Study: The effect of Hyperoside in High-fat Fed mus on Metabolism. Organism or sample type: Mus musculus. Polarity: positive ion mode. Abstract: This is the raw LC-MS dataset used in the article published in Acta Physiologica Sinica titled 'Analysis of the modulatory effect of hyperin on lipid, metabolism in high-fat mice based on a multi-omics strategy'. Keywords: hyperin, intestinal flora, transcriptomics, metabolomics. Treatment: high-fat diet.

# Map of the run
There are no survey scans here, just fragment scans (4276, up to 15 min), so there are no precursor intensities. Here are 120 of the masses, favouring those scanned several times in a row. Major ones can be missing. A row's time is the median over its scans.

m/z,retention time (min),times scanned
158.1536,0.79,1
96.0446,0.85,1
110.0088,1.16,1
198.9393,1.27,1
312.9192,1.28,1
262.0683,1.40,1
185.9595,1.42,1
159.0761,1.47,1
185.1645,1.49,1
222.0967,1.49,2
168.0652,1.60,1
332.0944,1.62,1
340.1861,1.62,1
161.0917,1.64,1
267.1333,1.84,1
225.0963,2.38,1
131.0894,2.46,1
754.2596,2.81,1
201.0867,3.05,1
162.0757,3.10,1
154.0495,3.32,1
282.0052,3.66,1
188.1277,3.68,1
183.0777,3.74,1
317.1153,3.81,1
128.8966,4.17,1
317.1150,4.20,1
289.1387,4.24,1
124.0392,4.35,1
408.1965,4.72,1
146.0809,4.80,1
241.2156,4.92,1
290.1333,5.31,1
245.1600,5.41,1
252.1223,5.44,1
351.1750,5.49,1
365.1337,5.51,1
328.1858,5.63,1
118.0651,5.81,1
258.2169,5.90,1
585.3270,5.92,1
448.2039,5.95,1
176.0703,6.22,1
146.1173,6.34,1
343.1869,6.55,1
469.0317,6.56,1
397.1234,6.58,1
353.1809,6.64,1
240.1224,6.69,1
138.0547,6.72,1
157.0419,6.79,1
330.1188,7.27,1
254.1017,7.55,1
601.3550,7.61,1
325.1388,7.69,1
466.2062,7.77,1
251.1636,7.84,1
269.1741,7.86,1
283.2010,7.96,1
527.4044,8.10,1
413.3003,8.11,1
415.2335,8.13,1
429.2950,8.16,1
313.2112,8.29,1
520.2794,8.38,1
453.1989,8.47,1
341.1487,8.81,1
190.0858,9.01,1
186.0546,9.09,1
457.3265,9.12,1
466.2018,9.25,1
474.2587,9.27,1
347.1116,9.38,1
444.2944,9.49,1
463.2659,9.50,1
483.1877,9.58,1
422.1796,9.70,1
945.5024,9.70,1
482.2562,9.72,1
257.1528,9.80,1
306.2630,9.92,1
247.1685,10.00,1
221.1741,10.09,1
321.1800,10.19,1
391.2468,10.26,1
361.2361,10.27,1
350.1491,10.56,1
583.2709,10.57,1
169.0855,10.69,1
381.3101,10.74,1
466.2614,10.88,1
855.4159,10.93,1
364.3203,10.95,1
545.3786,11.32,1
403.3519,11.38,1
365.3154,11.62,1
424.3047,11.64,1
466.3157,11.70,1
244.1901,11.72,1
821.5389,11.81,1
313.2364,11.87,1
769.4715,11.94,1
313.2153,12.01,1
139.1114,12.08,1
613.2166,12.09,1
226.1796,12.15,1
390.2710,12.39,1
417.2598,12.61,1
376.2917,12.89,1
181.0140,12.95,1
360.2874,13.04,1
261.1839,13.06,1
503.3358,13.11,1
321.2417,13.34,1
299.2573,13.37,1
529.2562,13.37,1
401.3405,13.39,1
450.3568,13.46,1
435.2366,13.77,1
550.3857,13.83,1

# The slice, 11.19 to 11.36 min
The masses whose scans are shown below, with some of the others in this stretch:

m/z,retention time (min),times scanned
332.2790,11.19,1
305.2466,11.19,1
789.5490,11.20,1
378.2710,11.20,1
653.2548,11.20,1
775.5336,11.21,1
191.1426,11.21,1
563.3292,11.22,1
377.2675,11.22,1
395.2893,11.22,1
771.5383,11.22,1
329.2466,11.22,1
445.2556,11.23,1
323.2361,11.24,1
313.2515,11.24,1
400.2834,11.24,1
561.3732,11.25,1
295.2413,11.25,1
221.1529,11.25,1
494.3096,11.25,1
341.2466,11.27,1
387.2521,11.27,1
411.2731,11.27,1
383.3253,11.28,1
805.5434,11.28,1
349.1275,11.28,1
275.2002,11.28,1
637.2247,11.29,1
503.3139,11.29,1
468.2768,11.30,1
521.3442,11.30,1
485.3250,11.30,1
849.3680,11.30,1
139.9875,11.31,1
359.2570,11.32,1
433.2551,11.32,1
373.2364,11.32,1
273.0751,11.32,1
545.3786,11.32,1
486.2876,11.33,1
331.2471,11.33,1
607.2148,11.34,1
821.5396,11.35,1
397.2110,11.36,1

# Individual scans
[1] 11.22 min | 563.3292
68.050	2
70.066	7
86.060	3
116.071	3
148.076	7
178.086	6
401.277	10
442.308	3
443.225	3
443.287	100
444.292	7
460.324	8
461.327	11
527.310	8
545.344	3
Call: Ion C28H48N2NaO8+, likely [M+Na]+ of C28H48N2O8; structure open.
Assigned peaks:
70.066 = C4H8N+
148.076 = C9H10NO+
178.086 = C10H12NO2+
401.277 = C22H38N2NaO3+

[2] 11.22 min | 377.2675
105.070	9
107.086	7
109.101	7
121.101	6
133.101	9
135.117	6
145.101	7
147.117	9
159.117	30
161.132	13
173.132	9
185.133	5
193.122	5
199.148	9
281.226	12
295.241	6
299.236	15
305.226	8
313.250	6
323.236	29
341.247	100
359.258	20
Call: The ion is C23H37O4+.
Assigned peaks:
105.070 = C8H9+
107.086 = C8H11+
109.101 = C8H13+
121.101 = C9H13+
133.101 = C10H13+
135.117 = C10H15+
145.101 = C11H13+
147.117 = C11H15+
159.117 = C12H15+
161.132 = C12H17+
173.132 = C13H17+
185.133 = C14H17+
193.122 = C12H17O2+
199.148 = C15H19+
281.226 = C21H29+
299.236 = C21H31O+
305.226 = C23H29+
323.236 = C23H31O+
341.247 = C23H33O2+
359.258 = C23H35O3+

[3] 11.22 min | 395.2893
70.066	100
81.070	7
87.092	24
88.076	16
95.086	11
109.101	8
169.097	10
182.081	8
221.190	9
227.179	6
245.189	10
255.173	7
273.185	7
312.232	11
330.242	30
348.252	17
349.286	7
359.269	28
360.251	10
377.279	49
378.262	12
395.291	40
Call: The ion is C22H39N2O4+.
Assigned peaks:
70.066 = C4H8N+
81.070 = C6H9+
87.092 = C4H11N2+
88.076 = C4H10NO+
95.086 = C7H11+
109.101 = C8H13+
169.097 = C8H13N2O2+
182.081 = C9H12NO3+
221.190 = C15H25O+
245.189 = C17H25O+
312.232 = C21H30NO+
330.242 = C21H32NO2+
348.252 = C21H34NO3+
349.286 = C21H37N2O2+
359.269 = C22H35N2O2+
377.279 = C22H37N2O3+
395.291 = C22H39N2O4+ (precursor)

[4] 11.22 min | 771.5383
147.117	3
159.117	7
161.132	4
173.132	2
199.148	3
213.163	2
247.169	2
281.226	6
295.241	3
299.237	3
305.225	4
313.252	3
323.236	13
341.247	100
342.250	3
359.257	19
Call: Tentative composition C46H75O9+. This ion alone may not settle the call.
Assigned peaks:
159.117 = C12H15+
161.132 = C12H17+
281.226 = C21H29+
323.236 = C23H31O+
341.247 = C23H33O2+
359.257 = C23H35O3+

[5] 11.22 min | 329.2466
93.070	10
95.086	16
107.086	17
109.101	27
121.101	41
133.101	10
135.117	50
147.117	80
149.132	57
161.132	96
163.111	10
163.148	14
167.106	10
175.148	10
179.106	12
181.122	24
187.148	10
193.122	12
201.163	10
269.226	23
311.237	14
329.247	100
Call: The ion is C22H33O2+.
Assigned peaks:
93.070 = C7H9+
95.086 = C7H11+
107.086 = C8H11+
109.101 = C8H13+
121.101 = C9H13+
133.101 = C10H13+
135.117 = C10H15+
147.117 = C11H15+
149.132 = C11H17+
161.132 = C12H17+
163.111 = C11H15O+
163.148 = C12H19+
167.106 = C10H15O2+
175.148 = C13H19+
179.106 = C11H15O2+
181.122 = C11H17O2+
187.148 = C14H19+
193.122 = C12H17O2+
201.163 = C15H21+
269.226 = C20H29+
311.237 = C22H31O+
329.247 = C22H33O2+ (precursor)

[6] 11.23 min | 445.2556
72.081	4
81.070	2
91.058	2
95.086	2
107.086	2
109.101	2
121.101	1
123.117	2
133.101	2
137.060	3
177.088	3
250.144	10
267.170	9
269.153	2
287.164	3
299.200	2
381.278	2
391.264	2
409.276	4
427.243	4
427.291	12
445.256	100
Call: Low-mass fragments fit 133.101 C10H13+, 123.117 C9H15+, 121.101 C9H13+, 109.101 C8H13+, 107.086 C8H11+, 95.086 C7H11+.

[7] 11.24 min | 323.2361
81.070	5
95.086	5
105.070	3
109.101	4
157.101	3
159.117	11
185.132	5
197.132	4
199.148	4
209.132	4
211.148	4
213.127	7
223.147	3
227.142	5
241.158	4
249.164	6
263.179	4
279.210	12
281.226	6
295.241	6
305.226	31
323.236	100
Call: Tentative composition C23H31O+.
Assigned peaks:
81.070 = C6H9+
95.086 = C7H11+
105.070 = C8H9+
109.101 = C8H13+
157.101 = C12H13+
159.117 = C12H15+
185.132 = C14H17+
197.132 = C15H17+
199.148 = C15H19+
209.132 = C16H17+
211.148 = C16H19+
213.127 = C15H17O+
223.147 = C17H19+
227.142 = C16H19O+
241.158 = C17H21O+
249.164 = C19H21+
263.179 = C20H23+
279.210 = C21H27+
281.226 = C21H29+
305.226 = C23H29+
323.236 = C23H31O+ (precursor)

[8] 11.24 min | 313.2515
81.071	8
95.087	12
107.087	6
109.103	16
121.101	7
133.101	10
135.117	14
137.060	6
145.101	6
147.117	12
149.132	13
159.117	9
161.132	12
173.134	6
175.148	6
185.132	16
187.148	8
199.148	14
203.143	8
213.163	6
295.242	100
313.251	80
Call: The ion is C22H33O+.
Candidates, with the chance of each:
CC12CCC(O)CC1CCC1C2CCC23C(=O)CCCC2CCC13 as [M+H-H2O]+ 0.07
C=C(C)C1CCC2C3CCC4CC(O)CCC4(C)C3CC(=O)C12C as [M+H-H2O]+ 0.07
C=C1CC2C3CCC4CCCCC4(C)C3CCC2(C)C1(O)C(C)=O as [M+H-H2O]+ 0.05
CC(C)=C1CC2C3CC=C4CCCCC4(C)C3CCC2(C)C1=O as [M+H]+ 0.04
CC12CCC3C(CCC4CC(O)CCC43C)C1C(C1CC1)CC2=O as [M+H-H2O]+ 0.04
other 0.73
Assigned peaks:
121.101 = C9H13+
133.101 = C10H13+
135.117 = C10H15+
145.101 = C11H13+
147.117 = C11H15+
149.132 = C11H17+
159.117 = C12H15+
161.132 = C12H17+
175.148 = C13H19+
185.132 = C14H17+
187.148 = C14H19+
199.148 = C15H19+
203.143 = C14H19O+
213.163 = C16H21+
295.242 = C22H31+
313.251 = C22H33O+ (precursor)

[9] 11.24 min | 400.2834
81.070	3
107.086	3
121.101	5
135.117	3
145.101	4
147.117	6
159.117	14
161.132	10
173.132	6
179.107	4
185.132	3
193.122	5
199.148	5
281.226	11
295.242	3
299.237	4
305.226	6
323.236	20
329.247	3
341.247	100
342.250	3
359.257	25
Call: Tentative composition C25H38NO3+.
Assigned peaks:
121.101 = C9H13+
147.117 = C11H15+
159.117 = C12H15+
161.132 = C12H17+
173.132 = C13H17+
193.122 = C12H17O2+
199.148 = C15H19+
281.226 = C21H29+
299.237 = C21H31O+
305.226 = C23H29+
323.236 = C23H31O+
341.247 = C23H33O2+
359.257 = C23H35O3+

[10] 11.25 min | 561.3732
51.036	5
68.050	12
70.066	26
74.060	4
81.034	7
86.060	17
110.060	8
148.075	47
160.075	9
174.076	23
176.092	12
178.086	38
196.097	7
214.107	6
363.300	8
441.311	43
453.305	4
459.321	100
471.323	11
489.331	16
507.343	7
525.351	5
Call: Low-mass fragments fit 174.076 C7H12NO4+, 160.075 C10H10NO+, 110.060 C6H8NO+, 86.060 C4H8NO+, 81.034 C5H5O+. Tentative formulas, best first: C28H53N2O9+, score 0.47.

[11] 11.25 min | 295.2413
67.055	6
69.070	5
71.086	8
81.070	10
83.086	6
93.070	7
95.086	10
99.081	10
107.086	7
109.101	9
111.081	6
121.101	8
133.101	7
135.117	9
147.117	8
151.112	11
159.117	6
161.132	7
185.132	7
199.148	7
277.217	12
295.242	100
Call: The ion is C22H31+. This ion alone may not settle the call.
Assigned peaks:
67.055 = C5H7+
69.070 = C5H9+
71.086 = C5H11+
81.070 = C6H9+
83.086 = C6H11+
93.070 = C7H9+
95.086 = C7H11+
107.086 = C8H11+
109.101 = C8H13+
121.101 = C9H13+
133.101 = C10H13+
135.117 = C10H15+
147.117 = C11H15+
159.117 = C12H15+
161.132 = C12H17+
185.132 = C14H17+
199.148 = C15H19+
295.242 = C22H31+ (precursor)

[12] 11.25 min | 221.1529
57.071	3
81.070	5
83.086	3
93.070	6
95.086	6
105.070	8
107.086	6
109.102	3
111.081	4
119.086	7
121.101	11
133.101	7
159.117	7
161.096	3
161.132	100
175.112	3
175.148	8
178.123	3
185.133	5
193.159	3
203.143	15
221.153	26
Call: The ion is C14H21O2+.
Assigned peaks:
81.070 = C6H9+
93.070 = C7H9+
95.086 = C7H11+
105.070 = C8H9+
107.086 = C8H11+
119.086 = C9H11+
121.101 = C9H13+
133.101 = C10H13+
159.117 = C12H15+
161.132 = C12H17+
175.148 = C13H19+
185.133 = C14H17+
203.143 = C14H19O+
221.153 = C14H21O2+ (precursor)

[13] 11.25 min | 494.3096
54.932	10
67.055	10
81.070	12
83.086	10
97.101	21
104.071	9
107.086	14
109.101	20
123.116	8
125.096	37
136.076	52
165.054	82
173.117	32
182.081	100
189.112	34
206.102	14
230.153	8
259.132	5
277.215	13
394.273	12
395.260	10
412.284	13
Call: Ion C27H44NO7+, likely [M+H]+ of C27H43NO7; structure open.
Assigned peaks:
67.055 = C5H7+
81.070 = C6H9+
83.086 = C6H11+
97.101 = C7H13+
104.071 = C4H10NO2+
107.086 = C8H11+
109.101 = C8H13+
123.116 = C9H15+
125.096 = C8H13O+
136.076 = C8H10NO+
165.054 = C9H9O3+
173.117 = C9H17O3+
182.081 = C9H12NO3+
189.112 = C9H17O4+
206.102 = C8H16NO5+
259.132 = C16H19O3+
412.284 = C26H38NO3+

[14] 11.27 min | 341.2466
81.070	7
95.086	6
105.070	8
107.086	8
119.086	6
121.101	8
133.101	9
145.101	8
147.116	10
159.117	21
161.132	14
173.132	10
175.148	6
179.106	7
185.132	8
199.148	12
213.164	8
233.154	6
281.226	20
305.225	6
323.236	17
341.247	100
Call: The ion is C23H33O2+. Likely class: Steroids and steroid derivatives.
Assigned peaks:
81.070 = C6H9+
95.086 = C7H11+
105.070 = C8H9+
107.086 = C8H11+
119.086 = C9H11+
121.101 = C9H13+
133.101 = C10H13+
145.101 = C11H13+
147.116 = C11H15+
159.117 = C12H15+
161.132 = C12H17+
173.132 = C13H17+
175.148 = C13H19+
179.106 = C11H15O2+
185.132 = C14H17+
199.148 = C15H19+
213.164 = C16H21+
233.154 = C15H21O2+
281.226 = C21H29+
323.236 = C23H31O+
341.247 = C23H33O2+ (precursor)

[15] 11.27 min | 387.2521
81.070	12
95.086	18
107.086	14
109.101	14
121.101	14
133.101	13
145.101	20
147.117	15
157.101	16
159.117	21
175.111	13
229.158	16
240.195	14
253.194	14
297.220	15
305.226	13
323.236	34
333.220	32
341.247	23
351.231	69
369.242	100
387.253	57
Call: The ion is C24H35O4+. Likely class: Steroids and steroid derivatives.
Assigned peaks:
81.070 = C6H9+
95.086 = C7H11+
107.086 = C8H11+
109.101 = C8H13+
121.101 = C9H13+
133.101 = C10H13+
145.101 = C11H13+
147.117 = C11H15+
157.101 = C12H13+
159.117 = C12H15+
175.111 = C12H15O+
229.158 = C16H21O+
305.226 = C23H29+
323.236 = C23H31O+
333.220 = C24H29O+
341.247 = C23H33O2+
351.231 = C24H31O2+
369.242 = C24H33O3+
387.253 = C24H35O4+ (precursor)

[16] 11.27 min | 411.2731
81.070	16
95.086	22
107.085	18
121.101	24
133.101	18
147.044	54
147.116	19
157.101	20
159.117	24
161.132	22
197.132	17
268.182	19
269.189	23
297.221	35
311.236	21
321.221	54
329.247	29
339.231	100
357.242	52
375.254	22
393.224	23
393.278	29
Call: Tentative composition C23H39O6+.
Assigned peaks:
81.070 = C6H9+
95.086 = C7H11+
107.085 = C8H11+
121.101 = C9H13+
133.101 = C10H13+
147.044 = C9H7O2+
147.116 = C11H15+
157.101 = C12H13+
159.117 = C12H15+
161.132 = C12H17+
197.132 = C15H17+
297.221 = C21H29O+
311.236 = C22H31O+
321.221 = C23H29O+
329.247 = C22H33O2+
339.231 = C23H31O2+
357.242 = C23H33O3+
375.254 = C23H35O4+

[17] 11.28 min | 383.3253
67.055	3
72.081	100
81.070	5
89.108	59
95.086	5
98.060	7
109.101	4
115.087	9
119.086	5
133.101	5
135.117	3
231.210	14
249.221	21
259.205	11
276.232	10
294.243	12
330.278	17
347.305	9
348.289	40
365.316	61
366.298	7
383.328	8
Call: A weak lead: FA 18:2;O2 amide of putrescine, C22H42N2O3, [M+H]+.
Assigned peaks:
72.081 = C4H10N+
81.070 = C6H9+
89.108 = C4H13N2+
95.086 = C7H11+
98.060 = C5H8NO+
115.087 = C5H11N2O+
119.086 = C9H11+
133.101 = C10H13+
249.221 = C17H29O+
294.243 = C18H32NO2+
347.305 = C22H39N2O+
348.289 = C22H38NO2+
365.316 = C22H41N2O2+
383.328 = C22H43N2O3+ (precursor)

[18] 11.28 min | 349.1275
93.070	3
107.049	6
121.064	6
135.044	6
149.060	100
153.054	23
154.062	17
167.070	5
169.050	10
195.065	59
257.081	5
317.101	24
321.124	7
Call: Ion C18H21O7+, likely [M+H]+ of C18H20O7; structure open.
Assigned peaks:
107.049 = C7H7O+
121.064 = C8H9O+
135.044 = C8H7O2+
149.060 = C9H9O2+
153.054 = C8H9O3+
154.062 = C8H10O3+•
167.070 = C9H11O3+
169.050 = C8H9O4+
195.065 = C10H11O4+
257.081 = C15H13O4+
317.101 = C17H17O6+

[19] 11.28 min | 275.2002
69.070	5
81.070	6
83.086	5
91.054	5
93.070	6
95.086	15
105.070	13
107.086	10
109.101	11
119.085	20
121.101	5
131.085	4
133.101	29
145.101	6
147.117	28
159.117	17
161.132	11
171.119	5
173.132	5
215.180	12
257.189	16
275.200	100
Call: The ion is C18H27O2+. Likely class: Fatty Acyls.
Assigned peaks:
69.070 = C5H9+
81.070 = C6H9+
83.086 = C6H11+
91.054 = C7H7+
93.070 = C7H9+
95.086 = C7H11+
105.070 = C8H9+
107.086 = C8H11+
109.101 = C8H13+
119.085 = C9H11+
121.101 = C9H13+
131.085 = C10H11+
133.101 = C10H13+
145.101 = C11H13+
147.117 = C11H15+
159.117 = C12H15+
161.132 = C12H17+
173.132 = C13H17+
215.180 = C16H23+
257.189 = C18H25O+
275.200 = C18H27O2+ (precursor)

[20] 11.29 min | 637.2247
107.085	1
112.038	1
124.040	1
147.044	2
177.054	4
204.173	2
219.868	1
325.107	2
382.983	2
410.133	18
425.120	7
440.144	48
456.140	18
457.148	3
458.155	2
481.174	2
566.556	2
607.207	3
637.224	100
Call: Tentatively COc1ccc(C(O)C(CO)Oc2c(OC)cc(C3OCC4C(c5cc(OC)c(O)c(OC)c5)OCC34)cc2OC)cc1O or a related isomer (C32H38O12, [M+Na]+).
Assigned peaks:
147.044 = C9H7O2+
177.054 = C10H9O3+
410.133 = C21H23NaO7+•
425.120 = C21H22NaO8+
440.144 = C22H25NaO8+•
456.140 = C22H25NaO9+•
637.224 = C32H38NaO12+ (precursor)

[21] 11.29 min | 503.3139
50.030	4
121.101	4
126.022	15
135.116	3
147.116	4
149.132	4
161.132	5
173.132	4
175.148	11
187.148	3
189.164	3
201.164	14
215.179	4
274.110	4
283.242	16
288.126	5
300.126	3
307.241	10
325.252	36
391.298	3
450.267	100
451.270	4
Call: [M+NH4]+ of C25H43NO6S; probably CC(CC(=O)NCCS(=O)(=O)O)C1CCC2C3C(O)CC4CC(O)CCC4(C)C3CCC12C or a near isomer. Likely class: Steroids and steroid derivatives.
Candidates for C25H43NO6S [M+NH4]+, with the chance of each:
CC(CC(=O)NCCS(=O)(=O)O)C1CCC2C3C(O)CC4CC(O)CCC4(C)C3CCC12C 0.29
CC(CC(=O)NCCS(=O)(=O)O)C1CCC2C1C(C)CC1C2C(O)CC2CC(O)CCC21C 0.08
other 0.63
Assigned peaks:
121.101 = C9H13+
126.022 = C2H8NO3S+
147.116 = C11H15+
161.132 = C12H17+
175.148 = C13H19+
201.164 = C15H21+
274.110 = C12H20NO4S+
288.126 = C13H22NO4S+
325.252 = C23H33O+
450.267 = C25H40NO4S+

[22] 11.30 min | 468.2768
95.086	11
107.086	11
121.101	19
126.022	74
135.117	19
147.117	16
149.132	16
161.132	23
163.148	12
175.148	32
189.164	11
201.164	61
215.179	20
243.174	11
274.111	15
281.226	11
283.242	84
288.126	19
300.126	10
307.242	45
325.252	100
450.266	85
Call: Appears at about the same time as scan 21, and the two masses fit one molecule, C25H43NO6S, as [M+NH4]+ there and [M+H-H2O]+ here. Level 2: C25H43NO6S | [M+H-H2O]+ | CC(CC(=O)NCCS(=O)(=O)O)C1CCC2C3C(O)CC4CC(O)CCC4(C)C3CCC12C.
Assigned peaks:
95.086 = C7H11+
107.086 = C8H11+
121.101 = C9H13+
126.022 = C2H8NO3S+
135.117 = C10H15+
147.117 = C11H15+
149.132 = C11H17+
161.132 = C12H17+
163.148 = C12H19+
175.148 = C13H19+
189.164 = C14H21+
201.164 = C15H21+
215.179 = C16H23+
243.174 = C17H23O+
274.111 = C12H20NO4S+
281.226 = C21H29+
283.242 = C21H31+
288.126 = C13H22NO4S+
300.126 = C14H22NO4S+
307.242 = C23H31+
325.252 = C23H33O+
450.266 = C25H40NO4S+

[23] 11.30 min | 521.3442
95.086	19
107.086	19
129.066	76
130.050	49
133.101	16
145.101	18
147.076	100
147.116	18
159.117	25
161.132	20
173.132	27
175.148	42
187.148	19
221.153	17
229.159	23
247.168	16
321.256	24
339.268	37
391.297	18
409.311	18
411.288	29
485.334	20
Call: Low-mass fragments fit 173.132 C13H17+, 161.132 C12H17+, 159.117 C12H15+, 147.116 C11H15+, 147.076 C5H11N2O3+, 145.101 C11H13+, 133.101 C10H13+, 130.050 C5H8NO3+, 129.066 C5H9N2O2+, 107.086 C8H11+, 95.086 C7H11+.

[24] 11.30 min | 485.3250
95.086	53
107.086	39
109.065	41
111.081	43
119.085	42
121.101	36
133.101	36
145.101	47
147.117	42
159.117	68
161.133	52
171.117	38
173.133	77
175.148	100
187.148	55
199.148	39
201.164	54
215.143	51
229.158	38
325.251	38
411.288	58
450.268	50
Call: The ion is C30H45O5+.
Assigned peaks:
95.086 = C7H11+
107.086 = C8H11+
109.065 = C7H9O+
111.081 = C7H11O+
119.085 = C9H11+
121.101 = C9H13+
133.101 = C10H13+
145.101 = C11H13+
147.117 = C11H15+
159.117 = C12H15+
161.133 = C12H17+
171.117 = C13H15+
173.133 = C13H17+
175.148 = C13H19+
187.148 = C14H19+
199.148 = C15H19+
201.164 = C15H21+
215.143 = C15H19O+
229.158 = C16H21O+

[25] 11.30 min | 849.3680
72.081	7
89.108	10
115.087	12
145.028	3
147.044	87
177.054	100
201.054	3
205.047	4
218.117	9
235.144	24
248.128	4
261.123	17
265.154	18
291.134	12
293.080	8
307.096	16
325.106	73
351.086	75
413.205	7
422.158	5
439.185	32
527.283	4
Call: Ion C47H53N4O11+, likely [M+H]+ of C47H52N4O11; structure open.
Assigned peaks:
72.081 = C4H10N+
89.108 = C4H13N2+
115.087 = C5H11N2O+
147.044 = C9H7O2+
177.054 = C10H9O3+
218.117 = C13H16NO2+
235.144 = C13H19N2O2+
248.128 = C14H18NO3+
261.123 = C14H17N2O3+
265.154 = C14H21N2O3+
291.134 = C15H19N2O4+
293.080 = C18H13O4+
307.096 = C19H15O4+
325.106 = C19H17O5+
351.086 = C20H15O6+
439.185 = C24H27N2O6+

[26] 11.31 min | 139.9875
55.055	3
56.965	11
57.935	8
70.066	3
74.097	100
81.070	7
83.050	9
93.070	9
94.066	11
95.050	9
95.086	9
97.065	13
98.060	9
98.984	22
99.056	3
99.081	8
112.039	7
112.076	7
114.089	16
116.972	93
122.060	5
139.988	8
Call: Unknown.

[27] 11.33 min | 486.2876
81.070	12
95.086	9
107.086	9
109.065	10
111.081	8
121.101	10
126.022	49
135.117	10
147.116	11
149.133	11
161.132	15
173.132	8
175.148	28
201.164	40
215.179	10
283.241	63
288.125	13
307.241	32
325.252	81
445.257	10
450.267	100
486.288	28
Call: Appears at about the same time as scan 21, and the two masses fit one molecule, C25H43NO6S, as [M+NH4]+ there and [M+H]+ here. [M+H]+ of C25H43NO6S; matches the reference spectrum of CC(CC(=O)NCCS(=O)(=O)O)C1CCC2C3C(O)CC4CC(O)CCC4(C)C3CCC12C.
Assigned peaks:
107.086 = C8H11+
121.101 = C9H13+
126.022 = C2H8NO3S+
135.117 = C10H15+
147.116 = C11H15+
149.133 = C11H17+
161.132 = C12H17+
173.132 = C13H17+
175.148 = C13H19+
201.164 = C15H21+
215.179 = C16H23+
283.241 = C21H31+
307.241 = C23H31+
325.252 = C23H33O+
450.267 = C25H40NO4S+
486.288 = C25H44NO6S+ (precursor)

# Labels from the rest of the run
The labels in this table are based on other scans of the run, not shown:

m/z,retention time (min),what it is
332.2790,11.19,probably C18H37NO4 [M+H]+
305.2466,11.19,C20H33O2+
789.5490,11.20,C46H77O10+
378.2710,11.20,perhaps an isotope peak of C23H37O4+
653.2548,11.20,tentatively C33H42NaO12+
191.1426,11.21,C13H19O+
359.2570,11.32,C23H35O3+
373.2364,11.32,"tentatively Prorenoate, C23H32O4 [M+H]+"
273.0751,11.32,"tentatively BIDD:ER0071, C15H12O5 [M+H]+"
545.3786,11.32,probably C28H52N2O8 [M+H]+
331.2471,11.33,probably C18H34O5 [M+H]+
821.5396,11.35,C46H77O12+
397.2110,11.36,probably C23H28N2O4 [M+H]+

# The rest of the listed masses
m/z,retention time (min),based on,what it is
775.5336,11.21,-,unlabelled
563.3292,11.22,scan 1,probably C28H48N2O8 [M+Na]+
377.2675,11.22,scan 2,C23H37O4+
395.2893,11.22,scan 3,C22H39N2O4+
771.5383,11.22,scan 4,tentatively C46H75O9+
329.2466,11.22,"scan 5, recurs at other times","C22H33O2+ (perhaps background, or a peak's tail)"
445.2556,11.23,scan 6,unlabelled
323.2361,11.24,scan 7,tentatively C23H31O+
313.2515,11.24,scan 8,C22H33O+
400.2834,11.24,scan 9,tentatively C25H38NO3+
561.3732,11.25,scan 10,unlabelled
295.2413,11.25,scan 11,probably C22H31+
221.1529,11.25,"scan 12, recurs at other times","C14H21O2+ (perhaps background, or a peak's tail)"
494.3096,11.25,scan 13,probably C27H43NO7 [M+H]+
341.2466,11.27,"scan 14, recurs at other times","C23H33O2+ (perhaps background, or a peak's tail)"
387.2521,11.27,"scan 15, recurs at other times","C24H35O4+ (perhaps background, or a peak's tail)"
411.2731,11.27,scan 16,tentatively C23H39O6+
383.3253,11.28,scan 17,"tentatively FA 18:2;O2 amide of putrescine, C22H42N2O3 [M+H]+"
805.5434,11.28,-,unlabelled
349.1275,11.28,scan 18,probably C18H20O7 [M+H]+
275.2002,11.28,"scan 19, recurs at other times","C18H27O2+ (perhaps background, or a peak's tail)"
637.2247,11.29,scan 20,"tentatively COc1ccc(C(O)C(CO)Oc2c(OC)cc(C3OCC4C(c5cc(OC)c(O)c(OC)c5)OCC34)cc2OC)cc1O or an isomer, C32H38O12 [M+Na]+"
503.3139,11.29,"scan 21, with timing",probably [M+NH4]+ of the molecule that gives 486.2876 (C25H43NO6S)
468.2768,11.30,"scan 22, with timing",probably [M+H-H2O]+ of the molecule that gives 486.2876 (C25H43NO6S)
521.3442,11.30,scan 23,unlabelled
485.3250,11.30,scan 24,C30H45O5+
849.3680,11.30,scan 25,probably C47H52N4O11 [M+H]+
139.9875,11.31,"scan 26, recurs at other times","unlabelled (perhaps background, or a peak's tail)"
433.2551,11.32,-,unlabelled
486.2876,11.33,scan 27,"putatively CC(CC(=O)NCCS(=O)(=O)O)C1CCC2C3C(O)CC4CC(O)CCC4(C)C3CCC12C, C25H43NO6S [M+H]+"
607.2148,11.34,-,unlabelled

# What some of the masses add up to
- At 11.33 min, 3 masses probably come from one molecule, putatively CC(CC(=O)NCCS(=O)(=O)O)C1CCC2C3C(O)CC4CC(O)CCC4(C)C3CCC12C (C25H43NO6S): 486.2876 [M+H]+, 503.3139 [M+NH4]+ and 468.2768 [M+H-H2O]+.